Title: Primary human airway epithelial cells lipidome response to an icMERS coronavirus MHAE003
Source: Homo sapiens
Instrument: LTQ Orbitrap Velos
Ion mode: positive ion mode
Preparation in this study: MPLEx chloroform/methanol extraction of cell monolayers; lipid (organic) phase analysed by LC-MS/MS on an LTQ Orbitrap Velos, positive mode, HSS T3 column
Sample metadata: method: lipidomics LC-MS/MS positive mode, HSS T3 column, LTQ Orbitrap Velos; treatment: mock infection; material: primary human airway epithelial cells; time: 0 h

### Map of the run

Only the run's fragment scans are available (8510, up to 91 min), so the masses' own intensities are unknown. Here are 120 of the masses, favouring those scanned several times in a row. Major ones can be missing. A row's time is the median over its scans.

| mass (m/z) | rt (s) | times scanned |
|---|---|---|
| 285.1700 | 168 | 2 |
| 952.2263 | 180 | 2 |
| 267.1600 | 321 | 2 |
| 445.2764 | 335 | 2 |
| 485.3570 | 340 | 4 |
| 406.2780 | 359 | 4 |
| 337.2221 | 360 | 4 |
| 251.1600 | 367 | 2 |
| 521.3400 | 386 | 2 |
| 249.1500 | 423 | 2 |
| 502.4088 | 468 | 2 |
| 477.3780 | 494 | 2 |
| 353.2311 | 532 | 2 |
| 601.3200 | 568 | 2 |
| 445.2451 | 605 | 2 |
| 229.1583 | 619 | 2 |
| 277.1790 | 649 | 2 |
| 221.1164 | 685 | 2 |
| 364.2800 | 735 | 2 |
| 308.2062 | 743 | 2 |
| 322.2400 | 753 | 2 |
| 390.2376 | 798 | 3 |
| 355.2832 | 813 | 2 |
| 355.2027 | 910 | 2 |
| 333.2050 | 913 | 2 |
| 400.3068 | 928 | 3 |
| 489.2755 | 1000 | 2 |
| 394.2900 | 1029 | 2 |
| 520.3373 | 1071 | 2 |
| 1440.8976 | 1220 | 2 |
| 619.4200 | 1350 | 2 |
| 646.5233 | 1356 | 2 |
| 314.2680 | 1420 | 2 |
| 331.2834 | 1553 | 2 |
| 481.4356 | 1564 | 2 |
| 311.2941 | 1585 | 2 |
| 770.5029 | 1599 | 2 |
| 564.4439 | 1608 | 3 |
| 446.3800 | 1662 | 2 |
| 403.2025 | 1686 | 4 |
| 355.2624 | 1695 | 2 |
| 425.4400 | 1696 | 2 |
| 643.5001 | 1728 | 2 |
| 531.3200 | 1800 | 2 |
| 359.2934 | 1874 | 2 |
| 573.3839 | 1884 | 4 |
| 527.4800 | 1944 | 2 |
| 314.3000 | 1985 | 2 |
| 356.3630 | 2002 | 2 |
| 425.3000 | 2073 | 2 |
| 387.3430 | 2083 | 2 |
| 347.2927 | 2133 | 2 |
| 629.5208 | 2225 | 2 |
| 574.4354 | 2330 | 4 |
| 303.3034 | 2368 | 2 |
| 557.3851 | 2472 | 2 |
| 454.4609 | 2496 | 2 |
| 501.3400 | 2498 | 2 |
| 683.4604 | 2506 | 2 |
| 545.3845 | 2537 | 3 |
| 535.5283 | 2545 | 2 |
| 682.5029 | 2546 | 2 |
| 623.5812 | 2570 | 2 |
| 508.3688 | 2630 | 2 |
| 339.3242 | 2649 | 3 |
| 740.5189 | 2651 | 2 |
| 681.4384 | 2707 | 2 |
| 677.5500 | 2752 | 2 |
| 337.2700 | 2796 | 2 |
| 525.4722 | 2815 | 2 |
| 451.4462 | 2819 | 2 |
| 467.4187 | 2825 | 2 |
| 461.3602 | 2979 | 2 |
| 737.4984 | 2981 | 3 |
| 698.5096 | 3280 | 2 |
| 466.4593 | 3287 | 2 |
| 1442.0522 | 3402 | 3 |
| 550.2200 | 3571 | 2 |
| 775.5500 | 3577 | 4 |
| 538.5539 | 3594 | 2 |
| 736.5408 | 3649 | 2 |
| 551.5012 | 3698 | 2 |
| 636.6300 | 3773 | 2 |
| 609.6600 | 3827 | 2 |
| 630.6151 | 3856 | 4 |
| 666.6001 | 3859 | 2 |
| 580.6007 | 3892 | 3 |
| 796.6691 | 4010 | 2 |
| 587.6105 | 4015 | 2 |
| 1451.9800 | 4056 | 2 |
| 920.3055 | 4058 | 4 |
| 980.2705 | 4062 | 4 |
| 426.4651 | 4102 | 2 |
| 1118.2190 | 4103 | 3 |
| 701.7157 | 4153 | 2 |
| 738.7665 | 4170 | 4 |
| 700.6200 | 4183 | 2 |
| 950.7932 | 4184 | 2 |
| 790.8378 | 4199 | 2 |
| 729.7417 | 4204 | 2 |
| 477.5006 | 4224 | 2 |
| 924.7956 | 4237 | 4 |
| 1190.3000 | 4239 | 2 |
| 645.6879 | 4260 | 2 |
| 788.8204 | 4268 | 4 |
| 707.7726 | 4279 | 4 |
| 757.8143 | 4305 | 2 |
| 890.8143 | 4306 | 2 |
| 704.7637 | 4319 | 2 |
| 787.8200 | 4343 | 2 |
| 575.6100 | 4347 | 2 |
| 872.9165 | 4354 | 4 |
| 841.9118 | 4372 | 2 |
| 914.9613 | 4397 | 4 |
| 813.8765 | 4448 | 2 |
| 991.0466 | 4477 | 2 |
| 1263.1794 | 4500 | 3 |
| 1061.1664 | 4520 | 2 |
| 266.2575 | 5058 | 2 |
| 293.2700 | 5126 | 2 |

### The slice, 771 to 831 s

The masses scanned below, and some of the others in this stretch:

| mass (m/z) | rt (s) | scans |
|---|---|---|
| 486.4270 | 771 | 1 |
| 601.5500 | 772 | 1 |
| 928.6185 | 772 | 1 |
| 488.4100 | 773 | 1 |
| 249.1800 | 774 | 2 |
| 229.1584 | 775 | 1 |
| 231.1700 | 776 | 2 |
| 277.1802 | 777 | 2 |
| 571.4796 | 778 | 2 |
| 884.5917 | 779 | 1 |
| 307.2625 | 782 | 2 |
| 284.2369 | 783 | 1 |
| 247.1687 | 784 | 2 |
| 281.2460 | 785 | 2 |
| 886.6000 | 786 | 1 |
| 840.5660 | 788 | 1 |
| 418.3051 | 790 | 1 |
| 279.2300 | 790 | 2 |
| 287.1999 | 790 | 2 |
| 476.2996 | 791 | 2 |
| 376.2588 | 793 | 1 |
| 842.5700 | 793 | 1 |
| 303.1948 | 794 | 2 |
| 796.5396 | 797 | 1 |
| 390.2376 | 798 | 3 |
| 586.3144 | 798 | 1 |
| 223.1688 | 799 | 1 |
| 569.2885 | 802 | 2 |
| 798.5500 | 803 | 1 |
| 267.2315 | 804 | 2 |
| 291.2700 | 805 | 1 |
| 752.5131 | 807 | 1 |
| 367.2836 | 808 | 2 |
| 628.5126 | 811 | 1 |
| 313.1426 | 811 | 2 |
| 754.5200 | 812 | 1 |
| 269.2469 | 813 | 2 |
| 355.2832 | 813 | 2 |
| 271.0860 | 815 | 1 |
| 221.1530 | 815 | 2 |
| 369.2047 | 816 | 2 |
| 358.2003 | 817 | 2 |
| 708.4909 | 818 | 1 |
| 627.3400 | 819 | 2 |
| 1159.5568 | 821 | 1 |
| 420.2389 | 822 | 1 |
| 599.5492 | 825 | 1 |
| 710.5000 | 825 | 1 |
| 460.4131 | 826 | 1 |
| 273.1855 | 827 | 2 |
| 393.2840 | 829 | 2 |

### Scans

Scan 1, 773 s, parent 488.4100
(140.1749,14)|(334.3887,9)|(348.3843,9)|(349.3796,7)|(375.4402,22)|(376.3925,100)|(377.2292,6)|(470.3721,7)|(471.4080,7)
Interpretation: Ranked ion formulas (unconfirmed): C31H54NO3+, score 0.40.

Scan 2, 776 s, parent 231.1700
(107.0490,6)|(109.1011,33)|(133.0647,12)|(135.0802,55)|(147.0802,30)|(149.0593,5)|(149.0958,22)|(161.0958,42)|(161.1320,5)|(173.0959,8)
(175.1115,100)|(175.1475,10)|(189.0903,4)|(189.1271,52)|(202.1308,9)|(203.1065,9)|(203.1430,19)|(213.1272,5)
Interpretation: Low-mass fragments fit 109.1011 C8H13+.

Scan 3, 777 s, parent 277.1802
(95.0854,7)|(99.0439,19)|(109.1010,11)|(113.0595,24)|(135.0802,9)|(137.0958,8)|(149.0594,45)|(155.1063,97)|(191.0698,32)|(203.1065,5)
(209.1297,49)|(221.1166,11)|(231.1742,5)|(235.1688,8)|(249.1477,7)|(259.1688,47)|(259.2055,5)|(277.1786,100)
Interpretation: Ion C17H25O3+, likely [M+H]+ of C17H24O3; structure open. Estimated probability 0.88.
Peak assignments:
- 95.0854 = C7H11+
- 99.0439 = C5H7O2+
- 109.1010 = C8H13+
- 113.0595 = C6H9O2+
- 135.0802 = C9H11O+
- 137.0958 = C9H13O+
- 149.0594 = C9H9O2+
- 155.1063 = C9H15O2+
- 191.0698 = C11H11O3+ (C6H14 lost)
- 203.1065 = C13H15O2+ (C4H10O lost)
- 221.1166 = C13H17O3+ (C4H8 lost)
- 231.1742 = C16H23O+ (CH2O2 lost)
- 235.1688 = C15H23O2+ (C2H2O lost)
- 249.1477 = C15H21O3+ (C2H4 lost)
- 259.1688 = C17H23O2+ (H2O lost)
- 277.1786 = C17H25O3+ precursor

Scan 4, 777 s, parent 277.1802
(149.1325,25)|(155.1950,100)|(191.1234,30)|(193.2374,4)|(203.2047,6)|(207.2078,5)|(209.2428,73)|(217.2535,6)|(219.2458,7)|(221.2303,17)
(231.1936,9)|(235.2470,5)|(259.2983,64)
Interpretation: Ion formula C17H25O3+; adduct and structure open. This scan alone may not settle the call. Much of the strong signal is not assigned to this ion.

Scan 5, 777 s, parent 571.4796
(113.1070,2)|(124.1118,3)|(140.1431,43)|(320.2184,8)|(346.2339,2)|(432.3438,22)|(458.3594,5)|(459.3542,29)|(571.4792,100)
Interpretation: Low-mass fragments fit 140.1431 C9H18N+, 124.1118 C8H14N+.

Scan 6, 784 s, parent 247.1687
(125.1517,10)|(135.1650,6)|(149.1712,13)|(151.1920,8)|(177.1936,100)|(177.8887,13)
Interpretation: Ion formula C16H23O2+; adduct and structure open. This scan alone may not settle the call. Much of the strong signal is not assigned to this ion.

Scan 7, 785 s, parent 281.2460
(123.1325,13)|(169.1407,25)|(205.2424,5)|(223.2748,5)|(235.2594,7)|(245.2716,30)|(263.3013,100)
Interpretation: Ion formula probably C18H33O2+. This scan alone may not settle the call. Much of the strong signal is not assigned to this ion.

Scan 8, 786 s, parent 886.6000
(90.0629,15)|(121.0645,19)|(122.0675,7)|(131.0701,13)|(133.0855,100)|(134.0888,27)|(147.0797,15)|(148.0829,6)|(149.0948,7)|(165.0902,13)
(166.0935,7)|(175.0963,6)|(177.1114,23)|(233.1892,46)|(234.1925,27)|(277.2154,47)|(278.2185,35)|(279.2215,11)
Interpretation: Ion formula probably C44H86NO16+. The selected precursor is its M+2 isotope peak. Estimated probability 0.54.

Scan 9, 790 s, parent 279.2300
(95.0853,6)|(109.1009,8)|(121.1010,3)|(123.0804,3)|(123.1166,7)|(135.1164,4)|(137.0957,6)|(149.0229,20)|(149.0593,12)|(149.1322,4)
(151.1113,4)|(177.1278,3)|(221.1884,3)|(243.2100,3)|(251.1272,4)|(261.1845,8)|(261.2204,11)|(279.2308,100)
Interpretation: Ion formula C18H31O2+; adduct and structure open. Estimated probability 1.00.
Peak assignments:
- 95.0853 = C7H11+
- 109.1009 = C8H13+
- 121.1010 = C9H13+
- 123.0804 = C8H11O+
- 123.1166 = C9H15+
- 135.1164 = C10H15+
- 137.0957 = C9H13O+
- 149.1322 = C11H17+
- 151.1113 = C10H15O+
- 177.1278 = C12H17O+
- 221.1884 = C15H25O+ (C3H6O lost)
- 243.2100 = C18H27+ (2 H2O lost)
- 261.2204 = C18H29O+ (H2O lost)
- 279.2308 = C18H31O2+ precursor

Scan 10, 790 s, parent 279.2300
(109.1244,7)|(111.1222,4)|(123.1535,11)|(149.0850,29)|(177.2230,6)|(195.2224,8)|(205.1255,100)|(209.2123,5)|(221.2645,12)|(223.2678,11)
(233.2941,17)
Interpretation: Ion formula C18H31O2+; adduct and structure open. This scan alone may not settle the call. Much of the strong signal is not assigned to this ion.

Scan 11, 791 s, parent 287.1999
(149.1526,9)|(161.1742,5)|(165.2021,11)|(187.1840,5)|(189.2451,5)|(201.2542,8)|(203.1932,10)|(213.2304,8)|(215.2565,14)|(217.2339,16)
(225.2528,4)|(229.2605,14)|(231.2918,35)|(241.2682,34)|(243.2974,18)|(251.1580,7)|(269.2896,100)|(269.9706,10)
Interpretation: Ion formula C19H27O2+; adduct and structure open. This scan alone may not settle the call. Much of the strong signal is not assigned to this ion.

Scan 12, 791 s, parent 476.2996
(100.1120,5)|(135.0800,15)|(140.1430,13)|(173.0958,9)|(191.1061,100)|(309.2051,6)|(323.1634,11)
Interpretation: [M+NH4]+ of C27H38O6, probably CCCCOCCOCC(O)COc1ccc(C(C)(C)c2ccc(OCC3CO3)cc2)cc1. Estimated probability 0.76.
Structure candidates for C27H38O6 [M+NH4]+, most likely first:
- CCCCOCCOCC(O)COc1ccc(C(C)(C)c2ccc(OCC3CO3)cc2)cc1 0.76
- none of these 0.24
Peak assignments:
- 135.0800 = C9H11O+
- 173.0958 = C12H13O+
- 191.1061 = C12H15O2+ from *C(C)(C)c1ccc(OCC2CO2)cc1
- 309.2051 = C18H29O4+ from *C(C)(C)c1ccc(OCC(O)COCCOCCCC)cc1

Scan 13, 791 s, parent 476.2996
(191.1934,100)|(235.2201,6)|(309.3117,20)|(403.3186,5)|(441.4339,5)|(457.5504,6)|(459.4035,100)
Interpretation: Ion formula C27H42NO6+; adduct and structure open. This scan alone may not settle the call. Much of the strong signal is not assigned to this ion.

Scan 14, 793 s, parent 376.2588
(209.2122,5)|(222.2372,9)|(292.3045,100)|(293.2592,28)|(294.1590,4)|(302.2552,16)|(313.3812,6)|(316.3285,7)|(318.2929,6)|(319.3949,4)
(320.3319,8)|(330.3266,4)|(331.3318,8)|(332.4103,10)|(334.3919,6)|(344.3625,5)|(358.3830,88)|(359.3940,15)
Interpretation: Ion formula probably C21H34N3O3+. This scan alone may not settle the call.

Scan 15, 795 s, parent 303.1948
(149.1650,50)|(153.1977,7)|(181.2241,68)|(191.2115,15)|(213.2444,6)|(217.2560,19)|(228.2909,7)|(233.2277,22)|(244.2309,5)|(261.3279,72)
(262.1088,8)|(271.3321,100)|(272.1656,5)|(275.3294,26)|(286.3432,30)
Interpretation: Ion formula C19H27O3+; adduct and structure open. This scan alone may not settle the call. Much of the strong signal is not assigned to this ion.

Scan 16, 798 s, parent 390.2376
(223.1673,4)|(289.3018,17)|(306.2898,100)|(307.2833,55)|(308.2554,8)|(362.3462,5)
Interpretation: Ion formula C21H32N3O4+; adduct and structure open. This scan alone may not settle the call. Much of the strong signal is not assigned to this ion.

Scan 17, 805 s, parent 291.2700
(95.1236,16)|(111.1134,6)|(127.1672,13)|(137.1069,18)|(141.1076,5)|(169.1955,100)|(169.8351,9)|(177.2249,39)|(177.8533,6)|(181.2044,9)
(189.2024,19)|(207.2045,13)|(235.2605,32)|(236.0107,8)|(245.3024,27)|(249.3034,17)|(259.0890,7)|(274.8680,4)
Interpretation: Low-mass fragments fit 169.1955 C12H25+.

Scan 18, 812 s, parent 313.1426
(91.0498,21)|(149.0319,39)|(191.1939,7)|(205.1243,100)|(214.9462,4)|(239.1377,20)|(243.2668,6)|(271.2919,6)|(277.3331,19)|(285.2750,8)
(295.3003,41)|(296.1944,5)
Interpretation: Ion formula C19H21O4+; adduct and structure open. This scan alone may not settle the call.

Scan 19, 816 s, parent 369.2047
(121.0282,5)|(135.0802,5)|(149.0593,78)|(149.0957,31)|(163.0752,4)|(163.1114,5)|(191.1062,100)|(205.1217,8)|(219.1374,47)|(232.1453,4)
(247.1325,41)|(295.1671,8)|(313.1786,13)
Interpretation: Ion formula C23H29O4+; adduct and structure open. Estimated probability 0.97.
Peak assignments:
- 121.0282 = C7H5O2+
- 135.0802 = C9H11O+
- 149.0593 = C9H9O2+
- 149.0957 = C10H13O+
- 163.0752 = C10H11O2+
- 163.1114 = C11H15O+
- 191.1062 = C12H15O2+
- 205.1217 = C13H17O2+
- 219.1374 = C14H19O2+
- 247.1325 = C15H19O3+
- 295.1671 = C20H23O2+ (C3H6O2 lost)
- 313.1786 = C20H25O3+ (C3H4O lost)

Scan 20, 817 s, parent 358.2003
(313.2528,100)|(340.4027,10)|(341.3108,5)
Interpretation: Ion formula probably C21H28NO4+. This scan alone may not settle the call. Much of the strong signal is not assigned to this ion.

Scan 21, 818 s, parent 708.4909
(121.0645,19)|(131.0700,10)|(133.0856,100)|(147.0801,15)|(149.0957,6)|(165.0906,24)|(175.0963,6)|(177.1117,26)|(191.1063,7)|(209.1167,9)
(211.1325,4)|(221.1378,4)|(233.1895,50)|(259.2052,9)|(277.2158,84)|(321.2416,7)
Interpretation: Ion C36H70NO12+, likely [M+NH4]+ of C36H66O12; structure open. Estimated probability 0.90.
Structure candidates for C36H66O12 [M+NH4]+, most likely first:
- Octoxynol-11, CC(C)(C)CC(C)(C)c1ccc(OCCOCCOCCOCCOCCOCCOCCOCCOCCOCCOCCO)cc1 0.44
- CCCCCCCCc1ccc(OCCOCCOCCOCCOCCOCCOCCOCCOCCOCCOCCO)cc1 0.20
- none of these 0.36
Peak assignments:
- 121.0645 = C8H9O+
- 131.0700 = C6H11O3+
- 133.0856 = C6H13O3+
- 147.0801 = C10H11O+
- 149.0957 = C10H13O+
- 165.0906 = C10H13O2+
- 175.0963 = C8H15O4+
- 177.1117 = C8H17O4+
- 191.1063 = C12H15O2+
- 209.1167 = C12H17O3+
- 211.1325 = C12H19O3+
- 221.1378 = C10H21O5+
- 233.1895 = C16H25O+
- 259.2052 = C18H27O+
- 277.2158 = C18H29O2+
- 321.2416 = C20H33O3+

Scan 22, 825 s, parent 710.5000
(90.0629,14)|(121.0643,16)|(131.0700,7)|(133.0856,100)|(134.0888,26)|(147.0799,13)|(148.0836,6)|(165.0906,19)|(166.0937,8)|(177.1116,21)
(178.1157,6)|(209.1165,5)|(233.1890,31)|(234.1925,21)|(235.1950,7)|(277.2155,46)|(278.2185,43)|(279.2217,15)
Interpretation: Ion formula C34H73NNaO12+; adduct and structure open. This ion alone may not settle the call. Estimated probability 0.91.
Peak assignments:
- 121.0643 = C8H9O+
- 131.0700 = C6H11O3+
- 133.0856 = C6H13O3+
- 147.0799 = C10H11O+
- 165.0906 = C10H13O2+
- 177.1116 = C8H17O4+
- 209.1165 = C12H17O3+
- 233.1890 = C16H25O+
- 277.2155 = C18H29O2+

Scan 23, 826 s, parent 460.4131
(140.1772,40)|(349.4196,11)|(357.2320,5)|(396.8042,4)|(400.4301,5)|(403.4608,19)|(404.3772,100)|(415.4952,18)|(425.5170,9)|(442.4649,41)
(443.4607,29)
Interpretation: Ion formula probably C30H54NO2+. Much of the strong signal is not assigned to this ion.

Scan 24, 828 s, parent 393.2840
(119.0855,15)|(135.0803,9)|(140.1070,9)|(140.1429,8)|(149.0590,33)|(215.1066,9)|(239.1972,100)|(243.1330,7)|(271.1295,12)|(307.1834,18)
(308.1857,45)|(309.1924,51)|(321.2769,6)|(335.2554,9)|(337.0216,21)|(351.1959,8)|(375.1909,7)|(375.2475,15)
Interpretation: Ranked ion formulas (unconfirmed): C21H37N4O3+, score 0.14. Low-mass fragments fit 140.1429 C9H18N+, 119.0855 C9H11+.

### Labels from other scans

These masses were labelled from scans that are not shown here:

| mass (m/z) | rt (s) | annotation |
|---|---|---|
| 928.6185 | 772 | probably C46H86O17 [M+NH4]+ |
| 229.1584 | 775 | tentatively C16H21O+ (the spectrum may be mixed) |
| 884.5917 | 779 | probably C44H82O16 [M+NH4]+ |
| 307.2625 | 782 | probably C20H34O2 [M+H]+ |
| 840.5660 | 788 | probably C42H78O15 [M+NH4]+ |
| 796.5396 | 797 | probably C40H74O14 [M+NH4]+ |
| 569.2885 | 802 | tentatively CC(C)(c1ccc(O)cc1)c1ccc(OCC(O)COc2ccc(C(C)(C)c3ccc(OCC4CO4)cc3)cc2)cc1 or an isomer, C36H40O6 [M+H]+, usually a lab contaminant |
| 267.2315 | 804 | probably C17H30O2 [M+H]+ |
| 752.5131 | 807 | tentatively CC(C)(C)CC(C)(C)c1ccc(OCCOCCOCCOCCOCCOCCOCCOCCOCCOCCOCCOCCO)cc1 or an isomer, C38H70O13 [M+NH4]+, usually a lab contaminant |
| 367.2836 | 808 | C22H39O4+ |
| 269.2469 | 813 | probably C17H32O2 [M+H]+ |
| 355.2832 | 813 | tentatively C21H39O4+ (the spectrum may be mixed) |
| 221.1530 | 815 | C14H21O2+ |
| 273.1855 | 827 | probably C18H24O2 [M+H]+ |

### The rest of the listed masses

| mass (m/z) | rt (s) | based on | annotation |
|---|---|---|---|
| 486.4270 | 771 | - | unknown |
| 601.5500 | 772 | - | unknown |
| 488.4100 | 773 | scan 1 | unknown |
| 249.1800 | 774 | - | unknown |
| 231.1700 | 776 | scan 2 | unknown |
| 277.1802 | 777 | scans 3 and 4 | probably C17H24O3 [M+H]+ |
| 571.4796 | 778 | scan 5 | unknown |
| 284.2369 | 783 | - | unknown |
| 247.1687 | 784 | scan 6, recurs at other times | probably C16H23O2+ (the spectrum may be mixed) (perhaps background, or a peak's tail) |
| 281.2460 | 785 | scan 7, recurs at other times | tentatively C18H33O2+ (the spectrum may be mixed) (perhaps background, or a peak's tail) |
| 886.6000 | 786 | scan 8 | perhaps an isotope peak of C44H86NO16+ |
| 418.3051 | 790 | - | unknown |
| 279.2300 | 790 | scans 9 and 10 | C18H31O2+ |
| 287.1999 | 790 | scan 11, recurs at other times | probably C19H27O2+ (the spectrum may be mixed) (perhaps background, or a peak's tail) |
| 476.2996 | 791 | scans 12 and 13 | likely CCCCOCCOCC(O)COc1ccc(C(C)(C)c2ccc(OCC3CO3)cc2)cc1, C27H38O6 [M+NH4]+, usually a lab contaminant |
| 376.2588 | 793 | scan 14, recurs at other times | tentatively C21H34N3O3+ (perhaps background, or a peak's tail) |
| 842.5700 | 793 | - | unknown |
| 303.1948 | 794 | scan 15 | probably C19H27O3+ (the spectrum may be mixed) |
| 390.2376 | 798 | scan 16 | probably C21H32N3O4+ (the spectrum may be mixed) |
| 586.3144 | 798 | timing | probably [M+NH4]+ of the molecule that gives 569.2885 (C36H40O6), usually a lab contaminant |
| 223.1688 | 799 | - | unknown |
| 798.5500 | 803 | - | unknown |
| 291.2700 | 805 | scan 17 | unknown |
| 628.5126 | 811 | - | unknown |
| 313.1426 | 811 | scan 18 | probably C19H21O4+ |
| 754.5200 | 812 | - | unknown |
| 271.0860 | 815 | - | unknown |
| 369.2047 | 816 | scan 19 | C23H29O4+ |
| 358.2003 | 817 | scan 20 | tentatively C21H28NO4+ (the spectrum may be mixed) |
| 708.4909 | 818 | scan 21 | probably C36H66O12 [M+NH4]+ |
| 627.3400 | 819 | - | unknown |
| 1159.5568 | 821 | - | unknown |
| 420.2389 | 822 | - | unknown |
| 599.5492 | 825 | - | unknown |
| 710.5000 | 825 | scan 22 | probably C34H73NNaO12+ |
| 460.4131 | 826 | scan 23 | tentatively C30H54NO2+ (the spectrum may be mixed) |
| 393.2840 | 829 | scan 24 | unknown |

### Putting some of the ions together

- At 802 s, 2 masses probably come from one molecule, tentatively CC(C)(c1ccc(O)cc1)c1ccc(OCC(O)COc2ccc(C(C)(C)c3ccc(OCC4CO4)cc3)cc2)cc1 or an isomer (C36H40O6), usually a lab contaminant: 569.2885 [M+H]+ and 586.3144 [M+NH4]+.